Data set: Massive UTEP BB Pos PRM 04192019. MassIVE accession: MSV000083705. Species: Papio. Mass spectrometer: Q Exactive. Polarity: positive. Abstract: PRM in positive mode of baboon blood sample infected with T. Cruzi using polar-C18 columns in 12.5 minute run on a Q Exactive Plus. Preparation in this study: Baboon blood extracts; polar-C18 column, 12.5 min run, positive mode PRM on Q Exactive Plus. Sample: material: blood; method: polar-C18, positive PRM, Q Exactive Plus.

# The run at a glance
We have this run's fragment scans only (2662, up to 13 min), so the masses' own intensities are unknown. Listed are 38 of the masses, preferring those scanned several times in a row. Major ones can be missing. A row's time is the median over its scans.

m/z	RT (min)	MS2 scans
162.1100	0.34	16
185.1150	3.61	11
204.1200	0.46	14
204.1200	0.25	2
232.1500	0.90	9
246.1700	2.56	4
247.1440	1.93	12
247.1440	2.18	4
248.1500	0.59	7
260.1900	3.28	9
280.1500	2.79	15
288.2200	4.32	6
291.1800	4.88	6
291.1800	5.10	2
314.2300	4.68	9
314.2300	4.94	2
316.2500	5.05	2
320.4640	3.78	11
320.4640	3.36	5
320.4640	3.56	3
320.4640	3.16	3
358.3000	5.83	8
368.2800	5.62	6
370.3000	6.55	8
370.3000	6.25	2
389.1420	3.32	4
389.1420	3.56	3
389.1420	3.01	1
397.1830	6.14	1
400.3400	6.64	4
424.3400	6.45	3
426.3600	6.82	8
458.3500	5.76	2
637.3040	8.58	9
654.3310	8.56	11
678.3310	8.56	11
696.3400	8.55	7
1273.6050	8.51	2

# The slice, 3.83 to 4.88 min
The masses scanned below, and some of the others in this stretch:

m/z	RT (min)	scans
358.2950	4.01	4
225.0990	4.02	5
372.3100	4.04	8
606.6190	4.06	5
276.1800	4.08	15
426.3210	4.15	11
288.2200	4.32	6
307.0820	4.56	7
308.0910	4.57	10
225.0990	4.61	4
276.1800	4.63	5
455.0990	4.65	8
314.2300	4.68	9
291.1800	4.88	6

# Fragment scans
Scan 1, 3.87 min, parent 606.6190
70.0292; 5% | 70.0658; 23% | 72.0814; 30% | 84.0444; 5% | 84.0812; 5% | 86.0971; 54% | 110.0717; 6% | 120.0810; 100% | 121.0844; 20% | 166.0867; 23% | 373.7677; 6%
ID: Tentative formulas, best first: C40H80NO2+ 0.88. If C40H80NO2+: peaks explained: 120.0810 C8H10N+, 86.0971 C5H12N+, 84.0812 C5H10N+, 84.0444 C4H6NO+, 72.0814 C4H10N+, 70.0658 C4H8N+, 70.0292 C3H4NO+. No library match.

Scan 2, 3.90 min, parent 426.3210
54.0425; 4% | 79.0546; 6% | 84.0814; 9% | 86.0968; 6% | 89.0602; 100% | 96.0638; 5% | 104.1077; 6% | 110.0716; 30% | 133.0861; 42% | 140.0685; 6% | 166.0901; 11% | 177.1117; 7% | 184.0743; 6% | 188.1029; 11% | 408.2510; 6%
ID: Best ion formula, uncertain: C24H44NO5+.
Fragment ions: 104.1077: C5H14NO+ | 86.0968: C5H12N+ | 84.0814: C5H10N+ | 79.0546: C6H7+

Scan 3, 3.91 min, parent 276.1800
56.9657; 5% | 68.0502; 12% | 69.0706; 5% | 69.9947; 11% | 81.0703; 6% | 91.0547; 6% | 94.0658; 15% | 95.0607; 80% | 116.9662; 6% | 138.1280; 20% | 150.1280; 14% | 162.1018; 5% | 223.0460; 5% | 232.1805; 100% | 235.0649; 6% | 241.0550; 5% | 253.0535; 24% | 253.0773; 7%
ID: Fragments with one fitting formula: 150.1280 C10H16N+, 138.1280 C9H16N+, 95.0607 C5H7N2+, 94.0658 C6H8N+, 91.0547 C7H7+, 81.0703 C6H9+, 68.0502 C4H6N+. No confident formula. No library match.

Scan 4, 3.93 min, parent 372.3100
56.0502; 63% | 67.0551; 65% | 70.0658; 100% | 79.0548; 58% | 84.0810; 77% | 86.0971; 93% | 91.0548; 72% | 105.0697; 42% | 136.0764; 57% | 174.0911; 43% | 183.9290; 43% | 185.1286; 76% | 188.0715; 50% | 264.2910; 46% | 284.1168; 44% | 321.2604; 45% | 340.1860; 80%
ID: Best ion formula, uncertain: C21H42NO4+. This scan alone may not settle the call.
Fragment ions: 136.0764: C8H10NO+ | 105.0697: C8H9+ | 91.0548: C7H7+ | 86.0971: C5H12N+ | 84.0810: C5H10N+ | 79.0548: C6H7+ | 70.0658: C4H8N+ | 67.0551: C5H7+ | 56.0502: C3H6N+

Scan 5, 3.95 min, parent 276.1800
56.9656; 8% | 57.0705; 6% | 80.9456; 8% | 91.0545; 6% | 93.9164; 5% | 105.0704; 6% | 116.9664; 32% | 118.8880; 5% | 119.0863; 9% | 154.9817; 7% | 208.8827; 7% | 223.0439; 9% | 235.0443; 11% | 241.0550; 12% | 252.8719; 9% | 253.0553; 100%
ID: Fragments with one fitting formula: 119.0863 C9H11+, 105.0704 C8H9+, 91.0545 C7H7+, 57.0705 C4H9+. No confident formula. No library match.

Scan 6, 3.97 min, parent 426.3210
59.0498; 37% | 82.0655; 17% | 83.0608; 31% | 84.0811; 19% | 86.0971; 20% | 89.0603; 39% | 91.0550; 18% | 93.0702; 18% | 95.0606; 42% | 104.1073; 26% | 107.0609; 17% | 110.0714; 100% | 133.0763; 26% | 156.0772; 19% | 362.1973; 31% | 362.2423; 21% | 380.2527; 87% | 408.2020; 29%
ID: Fragments with one fitting formula: 104.1073 C5H14NO+, 95.0606 C5H7N2+, 93.0702 C7H9+, 91.0550 C7H7+, 89.0603 C4H9O2+, 86.0971 C5H12N+, 84.0811 C5H10N+, 83.0608 C4H7N2+, 82.0655 C5H8N+, 59.0498 C3H7O+. Possible markers: 104.1073 (choline), 91.0550 (benzyl or tropylium), 89.0603 (polyethylene glycol unit). No confident formula. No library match.

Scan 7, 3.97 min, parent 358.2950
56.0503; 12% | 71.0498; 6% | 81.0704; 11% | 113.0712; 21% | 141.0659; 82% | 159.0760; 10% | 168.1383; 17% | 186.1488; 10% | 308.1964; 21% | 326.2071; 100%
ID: Best ion formula, uncertain: C20H40NO4+. This scan alone may not settle the call. Some main peaks are unassigned, so the spectrum may be mixed.

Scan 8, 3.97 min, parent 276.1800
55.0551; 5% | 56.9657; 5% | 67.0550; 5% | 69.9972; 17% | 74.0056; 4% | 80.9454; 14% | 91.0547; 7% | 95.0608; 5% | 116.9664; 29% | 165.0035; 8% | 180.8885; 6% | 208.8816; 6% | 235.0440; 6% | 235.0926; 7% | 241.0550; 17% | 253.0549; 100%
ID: Fragments with one fitting formula: 91.0547 C7H7+, 67.0550 C5H7+, 55.0551 C4H7+. No confident formula. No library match.

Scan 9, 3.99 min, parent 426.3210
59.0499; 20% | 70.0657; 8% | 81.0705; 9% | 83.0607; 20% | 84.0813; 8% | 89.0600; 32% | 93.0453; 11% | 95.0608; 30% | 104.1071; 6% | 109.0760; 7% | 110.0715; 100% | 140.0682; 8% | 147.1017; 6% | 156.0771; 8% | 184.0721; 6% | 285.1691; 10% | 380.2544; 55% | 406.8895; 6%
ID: Fragments with one fitting formula: 104.1071 C5H14NO+, 95.0608 C5H7N2+, 89.0600 C4H9O2+, 84.0813 C5H10N+, 83.0607 C4H7N2+, 81.0705 C6H9+, 70.0657 C4H8N+, 59.0499 C3H7O+. Possible markers: 89.0600 (polyethylene glycol unit). No confident formula. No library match.

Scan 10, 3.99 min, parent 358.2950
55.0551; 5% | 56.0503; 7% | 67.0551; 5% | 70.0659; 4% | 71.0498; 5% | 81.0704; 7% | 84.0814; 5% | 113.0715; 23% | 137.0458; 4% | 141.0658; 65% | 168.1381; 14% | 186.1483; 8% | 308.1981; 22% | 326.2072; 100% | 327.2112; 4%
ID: Best ion formula, uncertain: C20H40NO4+. This scan alone may not settle the call. Some main peaks are unassigned, so the spectrum may be mixed.

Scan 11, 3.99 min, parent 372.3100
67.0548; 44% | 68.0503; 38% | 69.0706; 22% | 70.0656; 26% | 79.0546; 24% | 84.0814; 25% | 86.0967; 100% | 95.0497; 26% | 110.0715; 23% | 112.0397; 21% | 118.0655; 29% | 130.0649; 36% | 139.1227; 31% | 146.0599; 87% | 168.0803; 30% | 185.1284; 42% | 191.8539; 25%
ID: Best ion formula, uncertain: C21H42NO4+. This scan alone may not settle the call.
Fragment ions: 130.0649: C9H8N+ | 118.0655: C8H8N+ | 112.0397: C5H6NO2+ | 95.0497: C6H7O+ | 86.0967: C5H12N+ | 84.0814: C5H10N+ | 79.0546: C6H7+ | 70.0656: C4H8N+ | 69.0706: C5H9+ | 68.0503: C4H6N+ | 67.0548: C5H7+

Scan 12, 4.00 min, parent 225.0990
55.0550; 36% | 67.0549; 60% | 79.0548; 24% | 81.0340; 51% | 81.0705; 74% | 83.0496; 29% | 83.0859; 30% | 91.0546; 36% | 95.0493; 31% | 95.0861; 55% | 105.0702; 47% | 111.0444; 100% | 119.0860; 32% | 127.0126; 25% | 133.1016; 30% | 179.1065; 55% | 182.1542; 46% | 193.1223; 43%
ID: Fragments with one fitting formula: 133.1016 C10H13+, 119.0860 C9H11+, 105.0702 C8H9+, 95.0861 C7H11+, 91.0546 C7H7+, 83.0859 C6H11+, 81.0705 C6H9+, 79.0548 C6H7+, 67.0549 C5H7+, 55.0550 C4H7+. Possible markers: 91.0546 (benzyl or tropylium). Tentative formulas, best first: C9H13N4O3+ 0.25. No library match.

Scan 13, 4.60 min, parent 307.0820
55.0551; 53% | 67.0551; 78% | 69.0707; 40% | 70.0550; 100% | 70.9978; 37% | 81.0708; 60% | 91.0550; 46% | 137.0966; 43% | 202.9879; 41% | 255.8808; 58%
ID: Best ion formula, uncertain: C16H11N4O3+. This spectrum alone may not be enough to confirm it.

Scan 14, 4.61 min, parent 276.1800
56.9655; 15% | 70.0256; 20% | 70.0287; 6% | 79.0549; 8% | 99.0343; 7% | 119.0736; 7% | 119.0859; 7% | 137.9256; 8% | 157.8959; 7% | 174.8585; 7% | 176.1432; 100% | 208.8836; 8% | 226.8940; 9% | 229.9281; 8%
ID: Best ion formula, uncertain: C13H26NO5+. This scan alone may not settle the call.
Fragment ions: 176.1432: C12H18N+ | 119.0859: C9H11+ | 79.0549: C6H7+ | 70.0287: C3H4NO+

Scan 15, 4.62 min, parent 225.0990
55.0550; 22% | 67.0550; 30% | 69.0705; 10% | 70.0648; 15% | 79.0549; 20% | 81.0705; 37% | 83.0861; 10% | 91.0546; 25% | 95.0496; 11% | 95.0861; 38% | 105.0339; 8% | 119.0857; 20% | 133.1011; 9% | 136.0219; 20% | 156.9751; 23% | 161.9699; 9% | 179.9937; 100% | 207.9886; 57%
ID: Fragments with one fitting formula: 119.0857 C9H11+, 95.0861 C7H11+, 91.0546 C7H7+, 83.0861 C6H11+, 81.0705 C6H9+, 79.0549 C6H7+, 70.0648 C4H8N+, 69.0705 C5H9+, 67.0550 C5H7+, 55.0550 C4H7+. Possible markers: 91.0546 (benzyl or tropylium). No confident formula. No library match.

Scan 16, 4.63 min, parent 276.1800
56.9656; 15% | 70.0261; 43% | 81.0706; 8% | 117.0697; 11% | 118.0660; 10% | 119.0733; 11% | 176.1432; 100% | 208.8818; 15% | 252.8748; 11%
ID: Best ion formula, uncertain: C13H26NO5+. This scan alone may not settle the call.
Fragment ions: 176.1432: C12H18N+ | 118.0660: C8H8N+ | 117.0697: C9H9+ | 81.0706: C6H9+ (loss of C7H17NO5)

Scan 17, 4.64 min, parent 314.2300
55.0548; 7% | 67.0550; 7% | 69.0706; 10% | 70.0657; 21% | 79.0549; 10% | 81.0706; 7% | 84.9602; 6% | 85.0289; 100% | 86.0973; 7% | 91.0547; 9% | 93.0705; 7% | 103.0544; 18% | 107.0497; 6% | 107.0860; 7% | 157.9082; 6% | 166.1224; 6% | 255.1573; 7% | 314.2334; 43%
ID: Fragments with one fitting formula: 107.0860 C8H11+, 103.0544 C8H7+, 93.0705 C7H9+, 91.0547 C7H7+, 86.0973 C5H12N+, 85.0289 C4H5O2+, 81.0706 C6H9+, 79.0549 C6H7+, 70.0657 C4H8N+, 69.0706 C5H9+, 67.0550 C5H7+, 55.0548 C4H7+. Possible markers: 70.0657 (proline immonium). Tentative formulas, best first: C17H32NO4+ 0.25. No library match.

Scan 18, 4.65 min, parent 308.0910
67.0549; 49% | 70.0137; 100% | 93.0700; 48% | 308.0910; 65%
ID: Best ion formula, uncertain: C17H11N5Na+.
Structure candidates for C17H11N5 [M+Na]+, most likely first: 2-amino-4-phenyl-9H-pyrimido[4,5-b]indole-6-carbonitrile, N#Cc1ccc2[nH]c3nc(N)nc(-c4ccccc4)c3c2c1: 28% | none of these: 72%

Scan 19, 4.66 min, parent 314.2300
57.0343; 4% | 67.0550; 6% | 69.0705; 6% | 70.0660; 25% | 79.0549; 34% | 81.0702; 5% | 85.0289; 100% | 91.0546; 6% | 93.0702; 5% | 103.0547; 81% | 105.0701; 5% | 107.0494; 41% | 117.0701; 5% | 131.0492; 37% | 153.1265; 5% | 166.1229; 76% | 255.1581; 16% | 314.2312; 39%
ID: Best ion formula, uncertain: C17H32NO4+. This scan alone may not settle the call.
Fragment ions: 314.2312: C17H32NO4+ precursor | 255.1581: C14H23O4+ (loss of C3H9N) | 166.1229: C10H16NO+ (loss of C7H16O3) | 153.1265: C10H17O+ (loss of C7H15NO3) | 131.0492: C9H7O+ | 117.0701: C9H9+ | 107.0494: C7H7O+ | 105.0701: C8H9+ | 103.0547: C8H7+ | 93.0702: C7H9+ | 91.0546: C7H7+ | 85.0289: C4H5O2+ | 81.0702: C6H9+ | 79.0549: C6H7+ | 70.0660: C4H8N+ | 69.0705: C5H9+ | 67.0550: C5H7+ | 57.0343: C3H5O+

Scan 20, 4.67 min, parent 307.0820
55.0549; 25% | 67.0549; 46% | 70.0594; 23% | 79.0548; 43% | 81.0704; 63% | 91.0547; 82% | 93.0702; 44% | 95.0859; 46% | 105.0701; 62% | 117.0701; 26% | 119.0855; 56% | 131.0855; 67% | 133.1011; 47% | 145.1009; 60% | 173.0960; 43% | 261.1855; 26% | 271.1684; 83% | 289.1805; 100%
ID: Best ion formula, uncertain: C15H15O7+. This spectrum alone may not be enough to confirm it.
Fragment ions: 173.0960: C12H13O+ (loss of C3H2O6) | 145.1009: C11H13+ (loss of C4H2O7) | 131.0855: C10H11+ (loss of C5H4O7) | 119.0855: C9H11+ (loss of C6H4O7) | 117.0701: C9H9+ (loss of C6H6O7) | 105.0701: C8H9+ | 95.0859: C7H11+ | 93.0702: C7H9+ | 91.0547: C7H7+ | 81.0704: C6H9+ | 79.0548: C6H7+ | 67.0549: C5H7+ | 55.0549: C4H7+

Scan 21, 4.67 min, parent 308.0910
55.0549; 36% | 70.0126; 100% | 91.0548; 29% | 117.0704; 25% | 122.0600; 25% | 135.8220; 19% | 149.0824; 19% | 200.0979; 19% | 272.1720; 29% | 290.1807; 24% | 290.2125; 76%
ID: Fragments with one fitting formula: 117.0704 C9H9+, 91.0548 C7H7+, 55.0549 C4H7+. Possible markers: 91.0548 (benzyl or tropylium). No confident formula. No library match.

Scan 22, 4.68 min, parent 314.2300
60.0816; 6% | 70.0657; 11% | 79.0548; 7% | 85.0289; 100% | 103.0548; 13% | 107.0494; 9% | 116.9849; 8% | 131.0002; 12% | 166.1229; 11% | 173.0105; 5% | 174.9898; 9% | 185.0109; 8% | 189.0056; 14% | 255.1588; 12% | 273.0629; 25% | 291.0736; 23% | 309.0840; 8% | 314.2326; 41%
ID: Best ion formula, uncertain: C17H32NO4+.
Fragment ions: 314.2326: C17H32NO4+ precursor | 255.1588: C14H23O4+ (loss of C3H9N) | 166.1229: C10H16NO+ (loss of C7H16O3) | 107.0494: C7H7O+ | 103.0548: C8H7+ | 85.0289: C4H5O2+ | 79.0548: C6H7+ | 70.0657: C4H8N+ | 60.0816: C3H10N+

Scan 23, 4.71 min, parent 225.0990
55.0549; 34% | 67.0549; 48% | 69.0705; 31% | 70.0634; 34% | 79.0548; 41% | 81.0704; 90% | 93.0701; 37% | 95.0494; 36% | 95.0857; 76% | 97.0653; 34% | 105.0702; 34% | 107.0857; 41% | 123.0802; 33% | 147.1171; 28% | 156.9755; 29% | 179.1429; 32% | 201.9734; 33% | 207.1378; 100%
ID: Fragments with one fitting formula: 107.0857 C8H11+, 105.0702 C8H9+, 95.0857 C7H11+, 93.0701 C7H9+, 81.0704 C6H9+, 79.0548 C6H7+, 69.0705 C5H9+, 67.0549 C5H7+, 55.0549 C4H7+. No confident formula. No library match.

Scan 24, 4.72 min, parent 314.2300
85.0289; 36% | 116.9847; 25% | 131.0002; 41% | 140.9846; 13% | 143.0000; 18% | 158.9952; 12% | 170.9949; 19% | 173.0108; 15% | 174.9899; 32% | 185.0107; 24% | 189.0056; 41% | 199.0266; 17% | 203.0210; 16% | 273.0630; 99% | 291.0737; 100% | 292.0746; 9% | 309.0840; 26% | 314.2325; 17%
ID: Best ion formula, uncertain: C17H32NO4+. This scan alone may not settle the call. Some main peaks are unassigned, so the spectrum may be mixed.

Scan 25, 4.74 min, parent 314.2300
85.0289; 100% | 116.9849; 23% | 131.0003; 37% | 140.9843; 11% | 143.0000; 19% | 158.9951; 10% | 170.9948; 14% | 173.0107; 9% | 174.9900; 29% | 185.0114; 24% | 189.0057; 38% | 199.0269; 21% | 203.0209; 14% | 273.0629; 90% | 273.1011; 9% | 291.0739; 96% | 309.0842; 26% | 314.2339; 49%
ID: Best ion formula, uncertain: C17H32NO4+. This scan alone may not settle the call. Some main peaks are unassigned, so the spectrum may be mixed.

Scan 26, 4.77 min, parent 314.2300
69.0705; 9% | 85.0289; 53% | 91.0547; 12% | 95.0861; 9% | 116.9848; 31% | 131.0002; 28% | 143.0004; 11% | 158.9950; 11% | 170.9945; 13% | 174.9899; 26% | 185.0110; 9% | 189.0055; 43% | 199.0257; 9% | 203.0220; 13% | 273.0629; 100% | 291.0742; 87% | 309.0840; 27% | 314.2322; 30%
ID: Best ion formula, uncertain: C17H32NO4+. This scan alone may not settle the call. Some main peaks are unassigned, so the spectrum may be mixed.

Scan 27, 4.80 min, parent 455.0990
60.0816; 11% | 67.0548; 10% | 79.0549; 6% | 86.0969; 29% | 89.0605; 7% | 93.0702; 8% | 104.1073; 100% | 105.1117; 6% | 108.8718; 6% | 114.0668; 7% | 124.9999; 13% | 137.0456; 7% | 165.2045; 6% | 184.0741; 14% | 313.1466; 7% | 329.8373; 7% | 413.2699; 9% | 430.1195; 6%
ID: Fragments with one fitting formula: 104.1073 C5H14NO+, 93.0702 C7H9+, 89.0605 C4H9O2+, 86.0969 C5H12N+, 79.0549 C6H7+, 67.0548 C5H7+, 60.0816 C3H10N+. Possible markers: 104.1073 (choline). No confident formula. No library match.

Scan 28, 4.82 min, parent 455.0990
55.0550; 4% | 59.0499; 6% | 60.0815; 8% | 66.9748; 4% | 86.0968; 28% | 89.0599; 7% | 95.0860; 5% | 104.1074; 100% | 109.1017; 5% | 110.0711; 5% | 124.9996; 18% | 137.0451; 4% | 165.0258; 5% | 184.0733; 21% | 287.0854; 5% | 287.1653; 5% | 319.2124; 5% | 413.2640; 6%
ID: Fragments with one fitting formula: 104.1074 C5H14NO+, 89.0599 C4H9O2+, 86.0968 C5H12N+, 60.0815 C3H10N+, 59.0499 C3H7O+. Possible markers: 104.1074 (choline). No confident formula. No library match.

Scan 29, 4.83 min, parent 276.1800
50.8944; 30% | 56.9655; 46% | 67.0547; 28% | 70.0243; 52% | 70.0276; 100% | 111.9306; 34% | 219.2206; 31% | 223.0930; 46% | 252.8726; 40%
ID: Best ion formula, uncertain: C13H26NO5+. This scan alone may not settle the call. Some main peaks are unassigned, so the spectrum may be mixed.

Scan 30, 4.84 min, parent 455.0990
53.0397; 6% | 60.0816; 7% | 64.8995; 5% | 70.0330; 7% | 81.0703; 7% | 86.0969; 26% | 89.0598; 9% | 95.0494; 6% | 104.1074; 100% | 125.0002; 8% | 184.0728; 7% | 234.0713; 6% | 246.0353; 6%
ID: Fragments with one fitting formula: 104.1074 C5H14NO+, 89.0598 C4H9O2+, 86.0969 C5H12N+, 81.0703 C6H9+, 60.0816 C3H10N+, 53.0397 C4H5+. Possible markers: 104.1074 (choline). Tentative formulas, best first: C17H20N4O9P+ 0.09. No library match.

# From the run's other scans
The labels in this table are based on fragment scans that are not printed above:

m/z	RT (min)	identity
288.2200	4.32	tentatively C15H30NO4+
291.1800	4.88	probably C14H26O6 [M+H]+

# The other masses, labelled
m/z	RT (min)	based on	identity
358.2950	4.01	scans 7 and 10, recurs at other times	tentatively C20H40NO4+ (the spectrum may be mixed) (perhaps background, or a peak's tail)
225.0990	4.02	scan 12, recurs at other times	not assigned (perhaps background, or a peak's tail)
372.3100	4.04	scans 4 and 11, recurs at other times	tentatively C21H42NO4+ (perhaps background, or a peak's tail)
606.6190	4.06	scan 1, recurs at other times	not assigned (perhaps background, or a peak's tail)
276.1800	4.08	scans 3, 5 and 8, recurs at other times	not assigned (perhaps background, or a peak's tail)
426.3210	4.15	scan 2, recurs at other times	tentatively C24H44NO5+ (perhaps background, or a peak's tail)
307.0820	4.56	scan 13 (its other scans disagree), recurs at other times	tentatively C16H11N4O3+ (perhaps background, or a peak's tail)
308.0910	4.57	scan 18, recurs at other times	tentatively C17H11N5Na+ (perhaps background, or a peak's tail)
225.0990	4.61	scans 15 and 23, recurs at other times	not assigned (perhaps background, or a peak's tail)
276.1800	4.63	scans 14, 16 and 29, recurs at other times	tentatively C13H26NO5+ (perhaps background, or a peak's tail)
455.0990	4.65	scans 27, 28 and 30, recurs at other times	not assigned (perhaps background, or a peak's tail)
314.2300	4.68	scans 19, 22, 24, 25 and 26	tentatively C17H32NO4+